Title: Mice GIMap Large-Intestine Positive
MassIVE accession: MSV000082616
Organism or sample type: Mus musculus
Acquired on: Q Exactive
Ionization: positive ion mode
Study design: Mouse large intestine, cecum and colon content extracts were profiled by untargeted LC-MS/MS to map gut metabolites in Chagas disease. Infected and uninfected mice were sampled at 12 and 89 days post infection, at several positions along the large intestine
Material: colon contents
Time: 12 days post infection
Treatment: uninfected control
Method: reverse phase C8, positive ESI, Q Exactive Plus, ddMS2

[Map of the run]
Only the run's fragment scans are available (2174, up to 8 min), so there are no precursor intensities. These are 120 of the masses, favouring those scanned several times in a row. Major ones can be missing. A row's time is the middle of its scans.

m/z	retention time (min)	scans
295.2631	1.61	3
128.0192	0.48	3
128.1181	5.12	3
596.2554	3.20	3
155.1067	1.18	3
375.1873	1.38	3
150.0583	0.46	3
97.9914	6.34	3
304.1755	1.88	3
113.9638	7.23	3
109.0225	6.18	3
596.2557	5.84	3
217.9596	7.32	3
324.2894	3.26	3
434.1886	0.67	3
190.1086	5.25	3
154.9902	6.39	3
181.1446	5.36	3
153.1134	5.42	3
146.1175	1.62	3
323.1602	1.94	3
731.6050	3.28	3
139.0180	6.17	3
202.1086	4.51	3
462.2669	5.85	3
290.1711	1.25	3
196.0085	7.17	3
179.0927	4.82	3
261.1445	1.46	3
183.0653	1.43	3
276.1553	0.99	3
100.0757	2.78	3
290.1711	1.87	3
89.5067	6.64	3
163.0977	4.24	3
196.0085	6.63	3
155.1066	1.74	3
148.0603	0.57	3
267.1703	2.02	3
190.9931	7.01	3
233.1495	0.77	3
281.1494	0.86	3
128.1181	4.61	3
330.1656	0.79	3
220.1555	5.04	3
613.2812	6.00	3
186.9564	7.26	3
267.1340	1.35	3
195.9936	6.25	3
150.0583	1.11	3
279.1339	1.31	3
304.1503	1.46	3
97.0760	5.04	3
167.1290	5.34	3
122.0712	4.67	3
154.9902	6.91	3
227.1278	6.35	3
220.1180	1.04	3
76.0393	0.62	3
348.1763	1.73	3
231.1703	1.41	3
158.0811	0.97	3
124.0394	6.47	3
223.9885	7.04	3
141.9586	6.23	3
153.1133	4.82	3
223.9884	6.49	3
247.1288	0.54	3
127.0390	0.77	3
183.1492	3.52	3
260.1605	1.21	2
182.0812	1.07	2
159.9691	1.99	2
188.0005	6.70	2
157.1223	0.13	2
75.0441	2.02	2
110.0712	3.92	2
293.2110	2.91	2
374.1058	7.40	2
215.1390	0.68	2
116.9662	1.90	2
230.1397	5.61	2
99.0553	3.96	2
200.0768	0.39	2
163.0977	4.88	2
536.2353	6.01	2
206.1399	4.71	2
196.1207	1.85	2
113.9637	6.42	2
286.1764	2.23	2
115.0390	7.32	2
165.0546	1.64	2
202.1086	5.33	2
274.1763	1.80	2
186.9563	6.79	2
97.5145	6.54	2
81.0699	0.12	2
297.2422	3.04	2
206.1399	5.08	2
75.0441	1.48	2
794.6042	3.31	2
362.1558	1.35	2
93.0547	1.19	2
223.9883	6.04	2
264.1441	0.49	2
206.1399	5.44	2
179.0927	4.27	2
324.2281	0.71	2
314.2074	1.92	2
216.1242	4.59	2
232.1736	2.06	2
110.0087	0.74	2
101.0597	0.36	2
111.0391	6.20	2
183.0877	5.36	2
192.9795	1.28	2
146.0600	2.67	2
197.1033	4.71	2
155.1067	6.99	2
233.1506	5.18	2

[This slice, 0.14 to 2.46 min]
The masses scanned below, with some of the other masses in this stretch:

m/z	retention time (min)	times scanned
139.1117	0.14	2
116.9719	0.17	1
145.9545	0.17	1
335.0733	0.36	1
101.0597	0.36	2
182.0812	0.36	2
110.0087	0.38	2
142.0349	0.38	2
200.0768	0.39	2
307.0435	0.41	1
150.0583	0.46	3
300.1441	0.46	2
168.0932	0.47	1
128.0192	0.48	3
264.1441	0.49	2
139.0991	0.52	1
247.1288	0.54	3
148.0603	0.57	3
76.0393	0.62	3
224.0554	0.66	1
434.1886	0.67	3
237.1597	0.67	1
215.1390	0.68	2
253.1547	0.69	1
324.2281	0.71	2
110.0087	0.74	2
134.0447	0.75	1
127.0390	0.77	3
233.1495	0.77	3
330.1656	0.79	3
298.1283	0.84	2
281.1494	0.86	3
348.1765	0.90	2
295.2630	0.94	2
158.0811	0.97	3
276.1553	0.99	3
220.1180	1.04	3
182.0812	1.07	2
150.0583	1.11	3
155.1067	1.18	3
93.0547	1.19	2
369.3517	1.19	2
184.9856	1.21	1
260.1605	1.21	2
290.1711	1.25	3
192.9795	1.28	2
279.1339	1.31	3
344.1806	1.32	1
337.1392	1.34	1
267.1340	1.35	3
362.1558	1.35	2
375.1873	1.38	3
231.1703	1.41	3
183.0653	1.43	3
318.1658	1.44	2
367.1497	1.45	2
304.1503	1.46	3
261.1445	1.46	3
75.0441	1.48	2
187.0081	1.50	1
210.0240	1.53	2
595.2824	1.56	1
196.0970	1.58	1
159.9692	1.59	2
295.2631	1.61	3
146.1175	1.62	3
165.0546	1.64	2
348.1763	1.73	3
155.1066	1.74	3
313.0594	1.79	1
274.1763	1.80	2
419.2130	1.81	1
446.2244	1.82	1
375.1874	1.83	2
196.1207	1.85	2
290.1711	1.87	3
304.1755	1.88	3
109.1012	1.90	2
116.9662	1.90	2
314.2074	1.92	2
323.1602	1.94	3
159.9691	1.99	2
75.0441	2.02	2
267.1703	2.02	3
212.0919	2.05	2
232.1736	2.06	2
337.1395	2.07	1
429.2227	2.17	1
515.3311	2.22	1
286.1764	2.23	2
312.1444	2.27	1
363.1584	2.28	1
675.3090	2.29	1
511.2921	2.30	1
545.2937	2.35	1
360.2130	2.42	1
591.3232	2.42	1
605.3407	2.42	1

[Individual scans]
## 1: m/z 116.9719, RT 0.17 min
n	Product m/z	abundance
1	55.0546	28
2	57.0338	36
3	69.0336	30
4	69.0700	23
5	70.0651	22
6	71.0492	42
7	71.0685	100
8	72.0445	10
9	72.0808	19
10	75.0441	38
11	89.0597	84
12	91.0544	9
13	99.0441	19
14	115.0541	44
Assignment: Unknown.

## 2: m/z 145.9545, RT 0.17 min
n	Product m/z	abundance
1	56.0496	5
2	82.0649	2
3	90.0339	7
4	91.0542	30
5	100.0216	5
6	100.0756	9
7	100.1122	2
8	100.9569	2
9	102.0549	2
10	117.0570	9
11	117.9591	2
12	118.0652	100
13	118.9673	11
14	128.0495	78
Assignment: Unassigned.

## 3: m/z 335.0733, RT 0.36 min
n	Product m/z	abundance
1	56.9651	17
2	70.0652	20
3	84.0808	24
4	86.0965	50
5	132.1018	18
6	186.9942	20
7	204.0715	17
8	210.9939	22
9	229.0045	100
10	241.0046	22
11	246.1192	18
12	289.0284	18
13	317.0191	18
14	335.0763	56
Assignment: Low-mass fragments fit 132.1018 C6H14NO2+, 86.0965 C5H12N+, 84.0808 C5H10N+, 70.0652 C4H8N+.

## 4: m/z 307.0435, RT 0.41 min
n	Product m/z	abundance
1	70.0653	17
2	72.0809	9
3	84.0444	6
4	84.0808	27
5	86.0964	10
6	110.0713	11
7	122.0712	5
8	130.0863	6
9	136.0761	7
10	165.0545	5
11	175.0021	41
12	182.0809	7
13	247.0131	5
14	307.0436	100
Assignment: Losses from the precursor: C5H8O4 to 175.0021. Low-mass fragments fit 130.0863 C6H12NO2+, 122.0712 C6H8N3+, 110.0713 C5H8N3+, 86.0964 C5H12N+, 84.0808 C5H10N+, 84.0444 C4H6NO+, 72.0809 C4H10N+, 70.0653 C4H8N+. Formula candidates: C8H12N4O7P+, score 0.45.

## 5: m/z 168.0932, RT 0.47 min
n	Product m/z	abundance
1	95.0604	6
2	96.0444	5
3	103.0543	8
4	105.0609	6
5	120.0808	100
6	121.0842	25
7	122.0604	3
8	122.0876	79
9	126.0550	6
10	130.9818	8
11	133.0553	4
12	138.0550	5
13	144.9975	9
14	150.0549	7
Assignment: Tentative composition C9H12NO2+. What was isolated is the M+2 isotope of that ion.

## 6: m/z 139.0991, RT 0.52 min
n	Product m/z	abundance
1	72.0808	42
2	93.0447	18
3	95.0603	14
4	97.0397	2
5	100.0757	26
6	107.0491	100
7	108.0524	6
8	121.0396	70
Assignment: Low-mass fragments fit 100.0757 C5H10NO+, 95.0603 C5H7N2+, 93.0447 C5H5N2+, 72.0808 C4H10N+.

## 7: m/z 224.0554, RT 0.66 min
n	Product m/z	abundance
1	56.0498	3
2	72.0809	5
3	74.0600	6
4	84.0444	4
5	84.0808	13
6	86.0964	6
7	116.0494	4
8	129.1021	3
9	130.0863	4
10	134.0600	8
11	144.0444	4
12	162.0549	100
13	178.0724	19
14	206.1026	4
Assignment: Tentative composition C10H10NO5+. The call may need more than this one scan. (p = 0.83).
Peak assignments: 162.0549 = C9H8NO2+ (CH2O3 lost) | 144.0444 = C9H6NO+ (CH4O4 lost) | 134.0600 = C8H8NO+ (C2H2O4 lost)
Possible structures for C10H9NO5 [M+H]+ (probability): 2,3-dihydro-3,5-dihydroxy-2-oxo-3-indoleacetic acid, O=C(O)CC1(O)C(=O)Nc2ccc(O)cc21, p=0.29 | CC1(OC(=O)O)CC2=CC(=O)C(=O)C=C2N1, p=0.03 | 4,6-dihydroxy-2-oxo-1,3-dihydroquinoline-4-carboxylic acid, O=C1CC(O)(C(=O)O)c2cc(O)ccc2N1, p=0.03 | something else, p=0.65

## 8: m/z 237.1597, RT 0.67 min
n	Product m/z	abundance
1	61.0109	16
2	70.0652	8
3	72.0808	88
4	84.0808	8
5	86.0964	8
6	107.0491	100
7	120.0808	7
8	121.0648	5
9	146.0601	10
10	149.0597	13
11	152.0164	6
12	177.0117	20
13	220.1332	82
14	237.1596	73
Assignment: Likely N-(4-aminobutyl)-3-(4-hydroxyphenyl)propanimidic acid, NCCCCNC(=O)CCc1ccc(O)cc1 (C13H20N2O2, [M+H]+). (p = 0.72).
Peak assignments: 237.1596 = C13H21N2O2+ (precursor) | 220.1332 = C13H18NO2+ (NH3 lost) | 149.0597 = C9H9O2+ (*C(=O)CCc1ccc(O)cc1) | 121.0648 = C8H9O+ (*CCc1ccc(O)cc1) | 120.0808 = C8H10N+ (C5H11NO2 lost) | 107.0491 = C7H7O+ hydroxybenzyl | 86.0964 = C5H12N+ (C8H9NO2 lost) | 84.0808 = C5H10N+ (C8H11NO2 lost) | 72.0808 = C4H10N+ (*CCCCN) | 70.0652 = C4H8N+ (C9H13NO2 lost)
Possible structures for C13H20N2O2 [M+H]+ (probability): N-(4-aminobutyl)-3-(4-hydroxyphenyl)propanimidic acid, NCCCCNC(=O)CCc1ccc(O)cc1, p=0.72 | something else, p=0.28

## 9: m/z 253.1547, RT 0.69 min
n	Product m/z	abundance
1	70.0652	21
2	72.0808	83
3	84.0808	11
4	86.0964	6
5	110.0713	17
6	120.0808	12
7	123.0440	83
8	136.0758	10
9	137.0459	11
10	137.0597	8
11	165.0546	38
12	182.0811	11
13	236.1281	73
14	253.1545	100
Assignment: [M+H]+ of C13H20N2O3; best candidate, uncertain: N-(4-aminobutyl)-3-(3,4-dihydroxyphenyl)propanimidic acid, NCCCCNC(=O)CCc1ccc(O)c(O)c1. (p = 0.54).
Peak assignments: 253.1545 = C13H21N2O3+ (precursor) | 236.1281 = C13H18NO3+ (NH3 lost) | 182.0811 = C9H12NO3+ (C4H9N lost) | 165.0546 = C9H9O3+ (C4H12N2 lost) | 137.0597 = C8H9O2+ (C5H12N2O lost) | 136.0758 = C8H10NO+ (C5H11NO2 lost) | 123.0440 = C7H7O2+ (C6H14N2O lost) | 120.0808 = C8H10N+ (C5H11NO3 lost) | 86.0964 = C5H12N+ (C8H9NO3 lost) | 84.0808 = C5H10N+ (C8H11NO3 lost) | 72.0808 = C4H10N+ (C9H11NO3 lost) | 70.0652 = C4H8N+ (C9H13NO3 lost)
Possible structures for C13H20N2O3 [M+H]+ (probability): N-(4-aminobutyl)-3-(3,4-dihydroxyphenyl)propanimidic acid, NCCCCNC(=O)CCc1ccc(O)c(O)c1, p=0.54 | something else, p=0.46

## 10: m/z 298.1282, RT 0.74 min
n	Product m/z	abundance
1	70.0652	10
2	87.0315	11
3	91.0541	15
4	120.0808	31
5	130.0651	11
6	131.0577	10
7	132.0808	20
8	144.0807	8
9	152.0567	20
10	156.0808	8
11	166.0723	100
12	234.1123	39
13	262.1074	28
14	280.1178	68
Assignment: Ion C14H20NO6+, likely [M+H]+ of C14H19NO6; structure open. (p = 0.96).
Peak assignments: 280.1178 = C14H18NO5+ (H2O lost) | 262.1074 = C14H16NO4+ (2 H2O lost) | 234.1123 = C13H16NO3+ (CH2O2 + H2O lost) | 156.0808 = C11H10N+ | 144.0807 = C10H10N+ (C4H10O6 lost) | 132.0808 = C9H10N+ (C5H10O6 lost) | 130.0651 = C9H8N+ (C5H12O6 lost) | 120.0808 = C8H10N+ (C6H10O6 lost) | 91.0541 = C7H7+ | 70.0652 = C4H8N+
Possible structures for C14H19NO6 [M+H]+ (probability): O=C(O)C(Cc1ccccc1)NCC(=O)C(O)C(O)CO, p=0.17 | O=C(O)C(Cc1ccccc1)NCC1(O)OCC(O)C1O, p=0.14 | something else, p=0.69

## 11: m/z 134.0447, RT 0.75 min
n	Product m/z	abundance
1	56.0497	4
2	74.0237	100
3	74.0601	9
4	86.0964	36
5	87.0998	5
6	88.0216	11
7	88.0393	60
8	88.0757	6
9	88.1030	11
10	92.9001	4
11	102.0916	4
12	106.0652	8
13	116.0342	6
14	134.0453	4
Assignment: Likely Aspartic acid, NC(CC(=O)O)C(=O)O (C4H7NO4, [M+H]+). (p = 0.88). Class: Carboxylic acids and derivatives.
Peak assignments: 134.0453 = C4H8NO4+ (precursor) | 116.0342 = C4H6NO3+ (H2O lost) | 88.0393 = C3H6NO2+ (CH2O2 lost) | 74.0237 = C2H4NO2+ (C2H4O2 lost)
Possible structures for C4H7NO4 [M+H]+ (probability): Aspartic acid, NC(CC(=O)O)C(=O)O, p=0.88 | something else, p=0.12

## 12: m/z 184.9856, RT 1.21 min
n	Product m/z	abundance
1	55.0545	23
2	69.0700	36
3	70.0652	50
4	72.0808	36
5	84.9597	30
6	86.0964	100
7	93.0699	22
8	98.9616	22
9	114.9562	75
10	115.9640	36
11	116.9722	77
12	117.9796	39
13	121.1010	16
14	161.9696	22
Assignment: Reads as inorganic or metal-containing ion. This scan alone may not settle the call. (p = 0.78)

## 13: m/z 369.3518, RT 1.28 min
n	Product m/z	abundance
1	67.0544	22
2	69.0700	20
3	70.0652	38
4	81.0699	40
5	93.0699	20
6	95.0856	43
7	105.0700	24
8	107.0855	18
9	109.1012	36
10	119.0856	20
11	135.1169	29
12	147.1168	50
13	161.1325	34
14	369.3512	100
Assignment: Low-mass fragments fit 161.1325 C12H17+, 147.1168 C11H15+, 135.1169 C10H15+, 119.0856 C9H11+, 109.1012 C8H13+, 107.0855 C8H11+, 105.0700 C8H9+, 95.0856 C7H11+, 93.0699 C7H9+, 81.0699 C6H9+, 70.0652 C4H8N+, 69.0700 C5H9+, 67.0544 C5H7+.

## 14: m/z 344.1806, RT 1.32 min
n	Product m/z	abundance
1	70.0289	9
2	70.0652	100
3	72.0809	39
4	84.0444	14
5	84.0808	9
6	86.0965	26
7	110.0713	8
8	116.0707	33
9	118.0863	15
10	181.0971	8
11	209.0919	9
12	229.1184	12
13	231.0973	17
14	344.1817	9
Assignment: [M+H]+ of C15H25N3O6; a weak lead is Glu-Val-Pro, CC(C)C(NC(=O)C(N)CCC(=O)O)C(=O)N1CCCC1C(=O)O or something close to it. (p = 0.56).
Peak assignments: 344.1817 = C15H26N3O6+ (precursor) | 231.0973 = C9H15N2O5+ (C6H11NO lost) | 229.1184 = C10H17N2O4+ (C5H9NO2 lost) | 209.0919 = C10H13N2O3+ (C5H13NO3 lost) | 181.0971 = C9H13N2O2+ (C6H13NO4 lost) | 118.0863 = C5H12NO2+ | 116.0707 = C5H10NO2+ | 110.0713 = C5H8N3+ | 86.0965 = C5H12N+ | 84.0808 = C5H10N+ | 84.0444 = C4H6NO+ | 72.0809 = C4H10N+ | 70.0652 = C4H8N+ | 70.0289 = C3H4NO+

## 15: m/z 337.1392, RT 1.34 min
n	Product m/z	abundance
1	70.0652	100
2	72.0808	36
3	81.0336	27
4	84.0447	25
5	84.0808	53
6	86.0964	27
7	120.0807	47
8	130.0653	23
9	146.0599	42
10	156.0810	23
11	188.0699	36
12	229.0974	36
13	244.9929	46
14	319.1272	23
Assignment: Tentative composition C16H21N2O6+. (p = 0.54).
Peak assignments: 229.0974 = C13H13N2O2+ (C3H8O4 lost) | 188.0699 = C11H10NO2+ (C5H11NO4 lost) | 156.0810 = C11H10N+ (C5H11NO6 lost) | 146.0599 = C9H8NO+ (C7H13NO5 lost) | 130.0653 = C9H8N+ | 120.0807 = C8H10N+ | 86.0964 = C5H12N+ | 84.0808 = C5H10N+ | 84.0447 = C4H6NO+ | 81.0336 = C5H5O+ | 72.0808 = C4H10N+ | 70.0652 = C4H8N+

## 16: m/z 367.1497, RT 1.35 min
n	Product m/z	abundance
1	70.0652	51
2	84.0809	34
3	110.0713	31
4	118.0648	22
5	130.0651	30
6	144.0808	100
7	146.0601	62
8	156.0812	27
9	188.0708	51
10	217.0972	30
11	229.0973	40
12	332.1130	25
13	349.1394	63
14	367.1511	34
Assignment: [M+H]+ of C17H22N2O7; a weak lead is 1-beta-D-Glucopyranosyl-L-tryptophan, NC(Cc1cn(C2OC(CO)C(O)C(O)C2O)c2ccccc12)C(=O)O or something close to it. (p = 0.58).
Peak assignments: 367.1511 = C17H23N2O7+ (precursor) | 349.1394 = C17H21N2O6+ (H2O lost) | 332.1130 = C17H18NO6+ (H2O + NH3 lost) | 229.0973 = C13H13N2O2+ (C4H10O5 lost) | 217.0972 = C12H13N2O2+ (C5H10O5 lost) | 188.0708 = C11H10NO2+ (C6H13NO5 lost) | 156.0812 = C11H10N+ | 146.0601 = C9H8NO+ | 144.0808 = C10H10N+ | 130.0651 = C9H8N+ | 118.0648 = C8H8N+ | 84.0809 = C5H10N+ | 70.0652 = C4H8N+
Possible structures for C17H22N2O7 [M+H]+ (probability): 1-beta-D-Glucopyranosyl-L-tryptophan, NC(Cc1cn(C2OC(CO)C(O)C(O)C2O)c2ccccc12)C(=O)O, p=0.36 | Tryptophan 2-C-mannoside, NC(Cc1c(C2OC(CO)C(O)C(O)C2O)[nH]c2ccccc12)C(=O)O, p=0.06 | something else, p=0.58

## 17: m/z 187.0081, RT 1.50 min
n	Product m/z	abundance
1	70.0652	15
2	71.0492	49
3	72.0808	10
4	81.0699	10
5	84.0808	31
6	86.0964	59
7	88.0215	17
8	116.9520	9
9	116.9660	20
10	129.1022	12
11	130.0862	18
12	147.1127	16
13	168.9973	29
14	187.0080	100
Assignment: Losses from the precursor: H2O to 168.9973.

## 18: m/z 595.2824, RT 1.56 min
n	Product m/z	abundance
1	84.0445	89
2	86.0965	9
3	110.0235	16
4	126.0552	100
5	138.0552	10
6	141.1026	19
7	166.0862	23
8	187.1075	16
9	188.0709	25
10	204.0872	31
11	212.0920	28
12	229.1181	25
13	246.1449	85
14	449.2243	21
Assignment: Ion C24H43N4O13+, likely [M+H]+ of C24H42N4O13; structure open. (p = 0.84).
Peak assignments: 449.2243 = C18H33N4O9+ (C6H10O4 lost) | 246.1449 = C10H20N3O4+ | 229.1181 = C10H17N2O4+ | 212.0920 = C10H14NO4+ | 204.0872 = C8H14NO5+ | 188.0709 = C11H10NO2+ | 187.1075 = C8H15N2O3+ | 166.0862 = C9H12NO2+ | 141.1026 = C7H13N2O+ | 138.0552 = C7H8NO2+ | 126.0552 = C6H8NO2+ | 110.0235 = C5H4NO2+ | 86.0965 = C5H12N+ | 84.0445 = C4H6NO+

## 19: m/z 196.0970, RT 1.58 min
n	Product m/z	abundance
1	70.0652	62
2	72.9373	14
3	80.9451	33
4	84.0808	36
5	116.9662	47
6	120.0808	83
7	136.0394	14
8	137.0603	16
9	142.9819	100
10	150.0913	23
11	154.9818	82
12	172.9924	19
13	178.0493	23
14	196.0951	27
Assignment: Composition C10H14NO3+; not identified further.

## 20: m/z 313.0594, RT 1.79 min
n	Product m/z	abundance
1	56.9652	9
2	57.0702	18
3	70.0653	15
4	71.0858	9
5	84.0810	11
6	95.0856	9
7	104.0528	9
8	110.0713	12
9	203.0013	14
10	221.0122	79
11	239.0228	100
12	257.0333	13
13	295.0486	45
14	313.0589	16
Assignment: Losses from the precursor: H2O to 295.0486. Low-mass fragments fit 110.0713 C5H8N3+, 95.0856 C7H11+, 84.0810 C5H10N+, 71.0858 C5H11+, 70.0653 C4H8N+, 57.0702 C4H9+. Formula candidates: C11H13N4O5S+, score 0.33.

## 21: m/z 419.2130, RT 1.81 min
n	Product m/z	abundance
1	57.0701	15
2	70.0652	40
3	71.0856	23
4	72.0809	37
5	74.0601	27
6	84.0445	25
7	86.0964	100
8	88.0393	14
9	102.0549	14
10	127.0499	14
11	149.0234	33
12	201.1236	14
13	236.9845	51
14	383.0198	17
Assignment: Ion C17H31N4O8+, likely [M+H]+ of C17H30N4O8; structure open. (p = 0.89).
Peak assignments: 201.1236 = C9H17N2O3+ | 149.0234 = C8H5O3+ | 127.0499 = C5H7N2O2+ | 102.0549 = C4H8NO2+ | 88.0393 = C3H6NO2+ | 86.0964 = C5H12N+ | 84.0445 = C4H6NO+ | 74.0601 = C3H8NO+ | 72.0809 = C4H10N+ | 71.0856 = C5H11+ | 70.0652 = C4H8N+ | 57.0701 = C4H9+

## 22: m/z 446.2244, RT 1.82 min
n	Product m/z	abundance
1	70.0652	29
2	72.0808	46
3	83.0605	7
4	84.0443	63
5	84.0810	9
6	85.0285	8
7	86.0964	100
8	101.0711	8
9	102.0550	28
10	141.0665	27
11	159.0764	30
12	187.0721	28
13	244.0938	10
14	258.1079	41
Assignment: Ion C18H32N5O8+, likely [M+H]+ of C18H31N5O8; structure open. (p = 0.89).
Peak assignments: 258.1079 = C10H16N3O5+ (C8H16N2O3 lost) | 187.0721 = C7H11N2O4+ | 159.0764 = C6H11N2O3+ | 141.0665 = C6H9N2O2+ | 102.0550 = C4H8NO2+ | 101.0711 = C4H9N2O+ | 86.0964 = C5H12N+ | 85.0285 = C4H5O2+ | 84.0810 = C5H10N+ | 84.0443 = C4H6NO+ | 83.0605 = C4H7N2+ | 72.0808 = C4H10N+ | 70.0652 = C4H8N+

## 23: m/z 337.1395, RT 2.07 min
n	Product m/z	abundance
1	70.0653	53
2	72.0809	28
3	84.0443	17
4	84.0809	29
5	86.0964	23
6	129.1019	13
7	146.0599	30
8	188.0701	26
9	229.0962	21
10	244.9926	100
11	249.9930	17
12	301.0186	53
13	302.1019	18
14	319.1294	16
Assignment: Tentative composition C16H21N2O6+. (p = 0.54).
Peak assignments: 319.1294 = C16H19N2O5+ (H2O lost) | 302.1019 = C16H16NO5+ (H2O + NH3 lost) | 229.0962 = C13H13N2O2+ (C3H8O4 lost) | 188.0701 = C11H10NO2+ (C5H11NO4 lost) | 146.0599 = C9H8NO+ (C7H13NO5 lost) | 129.1019 = C6H13N2O+ | 86.0964 = C5H12N+ | 84.0809 = C5H10N+ | 84.0443 = C4H6NO+ | 72.0809 = C4H10N+ | 70.0653 = C4H8N+

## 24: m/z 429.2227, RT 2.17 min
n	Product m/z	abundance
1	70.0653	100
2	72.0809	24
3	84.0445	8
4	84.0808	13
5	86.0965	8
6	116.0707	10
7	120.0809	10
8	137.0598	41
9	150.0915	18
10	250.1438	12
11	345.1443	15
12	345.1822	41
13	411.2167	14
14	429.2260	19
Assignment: Formula candidates: C20H33N2O8+, score 0.55. Assuming C20H33N2O8+: assigned product ions: 345.1822 C19H25N2O4+, 345.1443 C18H21N2O5+, 250.1438 C14H20NO3+, 150.0915 C9H12NO+, 137.0598 C8H9O2+, 120.0809 C8H10N+, 116.0707 C5H10NO2+, 86.0965 C5H12N+, 84.0808 C5H10N+, 84.0445 C4H6NO+, 72.0809 C4H10N+, 70.0653 C4H8N+.

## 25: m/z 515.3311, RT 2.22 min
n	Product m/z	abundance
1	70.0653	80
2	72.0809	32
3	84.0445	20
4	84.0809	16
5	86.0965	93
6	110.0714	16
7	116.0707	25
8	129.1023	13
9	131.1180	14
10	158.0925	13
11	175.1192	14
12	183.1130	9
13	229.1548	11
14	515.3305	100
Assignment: Tentative composition C22H43N8O6+. (p = 0.52).
Peak assignments: 515.3305 = C22H43N8O6+ (precursor) | 229.1548 = C11H21N2O3+ | 183.1130 = C9H15N2O2+ | 175.1192 = C6H15N4O2+ | 158.0925 = C6H12N3O2+ | 131.1180 = C6H15N2O+ | 129.1023 = C6H13N2O+ | 116.0707 = C5H10NO2+ | 110.0714 = C5H8N3+ | 86.0965 = C5H12N+ | 84.0809 = C5H10N+ | 84.0445 = C4H6NO+ | 72.0809 = C4H10N+ | 70.0653 = C4H8N+

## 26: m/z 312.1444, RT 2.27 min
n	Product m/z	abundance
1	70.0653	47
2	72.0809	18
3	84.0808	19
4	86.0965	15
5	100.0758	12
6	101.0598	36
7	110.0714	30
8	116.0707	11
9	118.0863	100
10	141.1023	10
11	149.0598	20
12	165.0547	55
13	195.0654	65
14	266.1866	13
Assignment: Tentative composition C15H22NO6+. (p = 0.66).
Peak assignments: 195.0654 = C10H11O4+ (C5H11NO2 lost) | 165.0547 = C9H9O3+ (C6H13NO3 lost) | 149.0598 = C9H9O2+ (C6H13NO4 lost) | 118.0863 = C5H12NO2+ (C10H10O4 lost) | 116.0707 = C5H10NO2+ (C10H12O4 lost) | 101.0598 = C5H9O2+ | 100.0758 = C5H10NO+ | 86.0965 = C5H12N+ | 84.0808 = C5H10N+ | 72.0809 = C4H10N+ | 70.0653 = C4H8N+

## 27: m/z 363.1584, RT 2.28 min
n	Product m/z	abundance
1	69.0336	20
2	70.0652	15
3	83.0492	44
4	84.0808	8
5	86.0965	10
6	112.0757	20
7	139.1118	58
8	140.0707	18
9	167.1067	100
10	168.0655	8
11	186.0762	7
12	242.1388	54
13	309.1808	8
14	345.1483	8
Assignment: Formula candidates: C15H27N2O6S+, score 0.81. If right, neutral C15H26N2O6S, [M+H]+. Assuming C15H27N2O6S+: fragment formulas: 345.1483 C15H25N2O5S+, 242.1388 C12H20NO4+, 186.0762 C8H12NO4+, 168.0655 C8H10NO3+, 167.1067 C10H15O2+, 140.0707 C7H10NO2+, 139.1118 C9H15O+, 112.0757 C6H10NO+, 86.0965 C5H12N+, 84.0808 C5H10N+, 83.0492 C5H7O+, 70.0652 C4H8N+, 69.0336 C4H5O+.

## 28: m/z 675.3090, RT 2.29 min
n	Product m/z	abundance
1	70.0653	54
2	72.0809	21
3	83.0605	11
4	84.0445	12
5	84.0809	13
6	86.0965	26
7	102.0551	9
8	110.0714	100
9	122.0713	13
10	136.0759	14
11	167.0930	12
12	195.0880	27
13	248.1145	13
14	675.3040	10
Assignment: Tentative composition C30H43N8O10+. (p = 0.52).
Peak assignments: 675.3040 = C30H43N8O10+ (precursor) | 248.1145 = C11H14N5O2+ | 195.0880 = C8H11N4O2+ | 167.0930 = C7H11N4O+ | 136.0759 = C8H10NO+ | 122.0713 = C6H8N3+ | 110.0714 = C5H8N3+ | 102.0551 = C4H8NO2+ | 86.0965 = C5H12N+ | 84.0809 = C5H10N+ | 84.0445 = C4H6NO+ | 83.0605 = C4H7N2+ | 72.0809 = C4H10N+ | 70.0653 = C4H8N+

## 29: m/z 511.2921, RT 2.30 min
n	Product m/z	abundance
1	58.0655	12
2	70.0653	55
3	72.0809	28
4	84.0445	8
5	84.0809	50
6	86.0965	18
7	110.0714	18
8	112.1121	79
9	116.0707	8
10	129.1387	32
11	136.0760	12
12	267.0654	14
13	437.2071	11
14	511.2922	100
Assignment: Tentative composition C28H39N4O5+. (p = 0.66).
Peak assignments: 511.2922 = C28H39N4O5+ (precursor) | 437.2071 = C25H29N2O5+ (C3H10N2 lost) | 267.0654 = C16H11O4+ | 136.0760 = C8H10NO+ | 129.1387 = C7H17N2+ | 116.0707 = C5H10NO2+ | 112.1121 = C7H14N+ | 110.0714 = C5H8N3+ | 86.0965 = C5H12N+ | 84.0809 = C5H10N+ | 84.0445 = C4H6NO+ | 72.0809 = C4H10N+ | 70.0653 = C4H8N+ | 58.0655 = C3H8N+

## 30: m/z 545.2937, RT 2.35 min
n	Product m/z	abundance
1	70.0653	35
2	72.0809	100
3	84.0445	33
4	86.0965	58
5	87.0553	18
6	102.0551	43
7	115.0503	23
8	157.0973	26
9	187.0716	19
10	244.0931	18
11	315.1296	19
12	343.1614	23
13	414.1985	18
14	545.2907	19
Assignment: Ion C23H41N6O9+, likely [M+H]+ of C23H40N6O9; structure open. (p = 0.71).
Peak assignments: 545.2907 = C23H41N6O9+ (precursor) | 414.1985 = C17H28N5O7+ (C6H13NO2 lost) | 343.1614 = C14H23N4O6+ | 315.1296 = C12H19N4O6+ | 244.0931 = C9H14N3O5+ | 187.0716 = C7H11N2O4+ | 157.0973 = C7H13N2O2+ | 115.0503 = C4H7N2O2+ | 102.0551 = C4H8NO2+ | 87.0553 = C3H7N2O+ | 86.0965 = C5H12N+ | 84.0445 = C4H6NO+ | 72.0809 = C4H10N+ | 70.0653 = C4H8N+

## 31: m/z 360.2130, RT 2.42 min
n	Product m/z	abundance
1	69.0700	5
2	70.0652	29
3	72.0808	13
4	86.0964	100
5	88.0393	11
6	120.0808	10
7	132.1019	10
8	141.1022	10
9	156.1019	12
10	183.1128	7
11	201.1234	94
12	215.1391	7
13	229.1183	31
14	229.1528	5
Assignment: Ion C16H30N3O6+, likely [M+H]+ of C16H29N3O6; structure open. (p = 0.95).
Peak assignments: 229.1183 = C10H17N2O4+ (C6H13NO2 lost) | 215.1391 = C10H19N2O3+ (C6H11NO3 lost) | 201.1234 = C9H17N2O3+ (C7H13NO3 lost) | 183.1128 = C9H15N2O2+ (C7H15NO4 lost) | 156.1019 = C8H14NO2+ | 141.1022 = C7H13N2O+ | 132.1019 = C6H14NO2+ | 120.0808 = C8H10N+ | 88.0393 = C3H6NO2+ | 86.0964 = C5H12N+ | 72.0808 = C4H10N+ | 70.0652 = C4H8N+ | 69.0700 = C5H9+
Possible structures for C16H29N3O6 [M+H]+ (probability): Asp-Ile-Ile, CCC(C)C(NC(=O)C(NC(=O)C(N)CC(=O)O)C(C)CC)C(=O)O, p=0.11 | Asp-Leu-Ile, CCC(C)C(NC(=O)C(CC(C)C)NC(=O)C(N)CC(=O)O)C(=O)O, p=0.08 | Asp-Leu-Leu, CC(C)CC(NC(=O)C(CC(C)C)NC(=O)C(N)CC(=O)O)C(=O)O, p=0.07 | Asp-Ile-Leu, CCC(C)C(NC(=O)C(N)CC(=O)O)C(=O)NC(CC(C)C)C(=O)O, p=0.07 | something else, p=0.67

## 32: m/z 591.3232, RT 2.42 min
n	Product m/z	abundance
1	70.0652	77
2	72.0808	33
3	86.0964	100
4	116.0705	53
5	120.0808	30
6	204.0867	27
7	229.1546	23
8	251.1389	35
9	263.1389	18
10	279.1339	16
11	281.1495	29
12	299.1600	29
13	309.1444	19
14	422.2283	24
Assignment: Ion C26H47N4O11+, likely [M+H]+ of C26H46N4O11; structure open. (p = 0.73).
Peak assignments: 309.1444 = C15H21N2O5+ | 299.1600 = C14H23N2O5+ | 281.1495 = C14H21N2O4+ | 279.1339 = C14H19N2O4+ | 263.1389 = C14H19N2O3+ | 251.1389 = C13H19N2O3+ | 229.1546 = C11H21N2O3+ | 204.0867 = C8H14NO5+ | 120.0808 = C8H10N+ | 116.0705 = C5H10NO2+ | 86.0964 = C5H12N+ | 72.0808 = C4H10N+ | 70.0652 = C4H8N+

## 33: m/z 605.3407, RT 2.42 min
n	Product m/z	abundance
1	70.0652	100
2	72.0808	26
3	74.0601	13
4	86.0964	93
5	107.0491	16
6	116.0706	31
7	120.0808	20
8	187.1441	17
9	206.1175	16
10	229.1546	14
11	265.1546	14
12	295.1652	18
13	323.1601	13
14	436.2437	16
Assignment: Low-mass fragments fit 120.0808 C8H10N+, 116.0706 C5H10NO2+, 107.0491 C7H7O+, 86.0964 C5H12N+, 74.0601 C3H8NO+, 72.0808 C4H10N+, 70.0652 C4H8N+. Formula candidates: C30H50N2NaO9+, score 0.29.

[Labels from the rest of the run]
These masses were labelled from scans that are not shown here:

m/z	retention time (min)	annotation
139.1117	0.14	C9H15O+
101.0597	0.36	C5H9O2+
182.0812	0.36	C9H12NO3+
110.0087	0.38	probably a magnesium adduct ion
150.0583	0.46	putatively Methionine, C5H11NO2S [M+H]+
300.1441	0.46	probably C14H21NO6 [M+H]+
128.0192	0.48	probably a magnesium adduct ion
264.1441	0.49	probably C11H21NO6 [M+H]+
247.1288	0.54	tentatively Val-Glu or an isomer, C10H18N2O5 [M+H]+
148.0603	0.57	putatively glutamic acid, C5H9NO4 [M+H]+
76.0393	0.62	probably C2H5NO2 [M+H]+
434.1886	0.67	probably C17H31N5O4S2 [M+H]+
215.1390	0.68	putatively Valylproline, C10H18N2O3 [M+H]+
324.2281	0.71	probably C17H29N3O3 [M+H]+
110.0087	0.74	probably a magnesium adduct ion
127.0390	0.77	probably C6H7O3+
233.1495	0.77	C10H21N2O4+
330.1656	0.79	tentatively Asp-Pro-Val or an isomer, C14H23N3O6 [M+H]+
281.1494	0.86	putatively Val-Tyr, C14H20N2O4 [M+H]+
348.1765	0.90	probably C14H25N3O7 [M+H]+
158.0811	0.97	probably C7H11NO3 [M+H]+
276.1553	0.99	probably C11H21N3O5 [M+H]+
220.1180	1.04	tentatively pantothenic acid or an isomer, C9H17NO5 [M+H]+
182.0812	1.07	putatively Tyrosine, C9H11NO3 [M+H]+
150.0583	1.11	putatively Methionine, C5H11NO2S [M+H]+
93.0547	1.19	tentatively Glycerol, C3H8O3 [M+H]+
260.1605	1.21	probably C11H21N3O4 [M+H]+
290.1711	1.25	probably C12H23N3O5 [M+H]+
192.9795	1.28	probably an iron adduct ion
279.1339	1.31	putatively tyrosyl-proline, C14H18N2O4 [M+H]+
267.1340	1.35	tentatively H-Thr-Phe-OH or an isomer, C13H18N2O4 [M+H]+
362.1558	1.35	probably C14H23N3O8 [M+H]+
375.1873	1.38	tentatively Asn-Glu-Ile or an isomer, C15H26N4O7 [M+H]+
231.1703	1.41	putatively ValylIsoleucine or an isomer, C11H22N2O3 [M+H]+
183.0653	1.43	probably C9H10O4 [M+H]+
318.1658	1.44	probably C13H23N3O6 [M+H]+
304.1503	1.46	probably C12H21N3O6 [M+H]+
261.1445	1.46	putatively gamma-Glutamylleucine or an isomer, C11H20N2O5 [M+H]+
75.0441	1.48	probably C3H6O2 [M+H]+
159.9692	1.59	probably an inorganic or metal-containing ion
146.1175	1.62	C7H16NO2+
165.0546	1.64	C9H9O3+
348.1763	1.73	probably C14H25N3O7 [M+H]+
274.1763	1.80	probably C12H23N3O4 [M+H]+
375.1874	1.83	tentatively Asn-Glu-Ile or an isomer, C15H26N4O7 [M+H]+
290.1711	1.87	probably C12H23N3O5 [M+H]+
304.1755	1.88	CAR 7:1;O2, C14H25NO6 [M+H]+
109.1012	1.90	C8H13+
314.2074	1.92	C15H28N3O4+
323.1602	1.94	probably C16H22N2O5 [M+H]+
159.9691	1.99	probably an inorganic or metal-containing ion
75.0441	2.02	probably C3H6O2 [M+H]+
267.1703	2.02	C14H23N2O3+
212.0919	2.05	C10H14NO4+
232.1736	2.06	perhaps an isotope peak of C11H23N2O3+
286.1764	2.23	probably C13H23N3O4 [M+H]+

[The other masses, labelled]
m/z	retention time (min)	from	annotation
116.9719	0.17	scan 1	unassigned
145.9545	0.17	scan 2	unassigned
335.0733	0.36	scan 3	unassigned
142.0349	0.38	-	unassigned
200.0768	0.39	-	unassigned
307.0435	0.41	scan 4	unassigned
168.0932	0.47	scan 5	perhaps an isotope peak of C9H12NO2+
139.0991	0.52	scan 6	unassigned
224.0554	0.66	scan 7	tentatively C10H10NO5+
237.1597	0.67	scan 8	likely N-(4-aminobutyl)-3-(4-hydroxyphenyl)propanimidic acid, C13H20N2O2 [M+H]+
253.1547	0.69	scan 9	tentatively N-(4-aminobutyl)-3-(3,4-dihydroxyphenyl)propanimidic acid, C13H20N2O3 [M+H]+
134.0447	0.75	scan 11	likely Aspartic acid, C4H7NO4 [M+H]+
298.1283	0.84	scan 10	probably C14H19NO6 [M+H]+
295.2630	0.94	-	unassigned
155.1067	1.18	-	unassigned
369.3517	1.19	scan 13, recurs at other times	unassigned (perhaps background, or a peak's tail)
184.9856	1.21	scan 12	probably an inorganic or metal-containing ion
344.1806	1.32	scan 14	tentatively Glu-Val-Pro or an isomer, C15H25N3O6 [M+H]+
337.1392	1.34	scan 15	tentatively C16H21N2O6+
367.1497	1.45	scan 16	tentatively 1-beta-D-Glucopyranosyl-L-tryptophan or an isomer, C17H22N2O7 [M+H]+
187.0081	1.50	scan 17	unassigned
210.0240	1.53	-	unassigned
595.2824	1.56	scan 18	probably C24H42N4O13 [M+H]+
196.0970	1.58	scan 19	probably C10H14NO3+
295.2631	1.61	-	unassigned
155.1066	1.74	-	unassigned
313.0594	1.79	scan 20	unassigned
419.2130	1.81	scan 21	probably C17H30N4O8 [M+H]+
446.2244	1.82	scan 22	probably C18H31N5O8 [M+H]+
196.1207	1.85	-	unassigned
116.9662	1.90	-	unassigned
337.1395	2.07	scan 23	tentatively C16H21N2O6+
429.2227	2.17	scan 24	unassigned
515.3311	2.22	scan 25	tentatively C22H43N8O6+
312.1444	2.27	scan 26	tentatively C15H22NO6+
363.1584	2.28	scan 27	unassigned
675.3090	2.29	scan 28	tentatively C30H43N8O10+
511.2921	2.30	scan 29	tentatively C28H39N4O5+
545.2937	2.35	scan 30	probably C23H40N6O9 [M+H]+
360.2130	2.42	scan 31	probably C16H29N3O6 [M+H]+
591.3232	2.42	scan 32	probably C26H46N4O11 [M+H]+
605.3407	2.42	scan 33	unassigned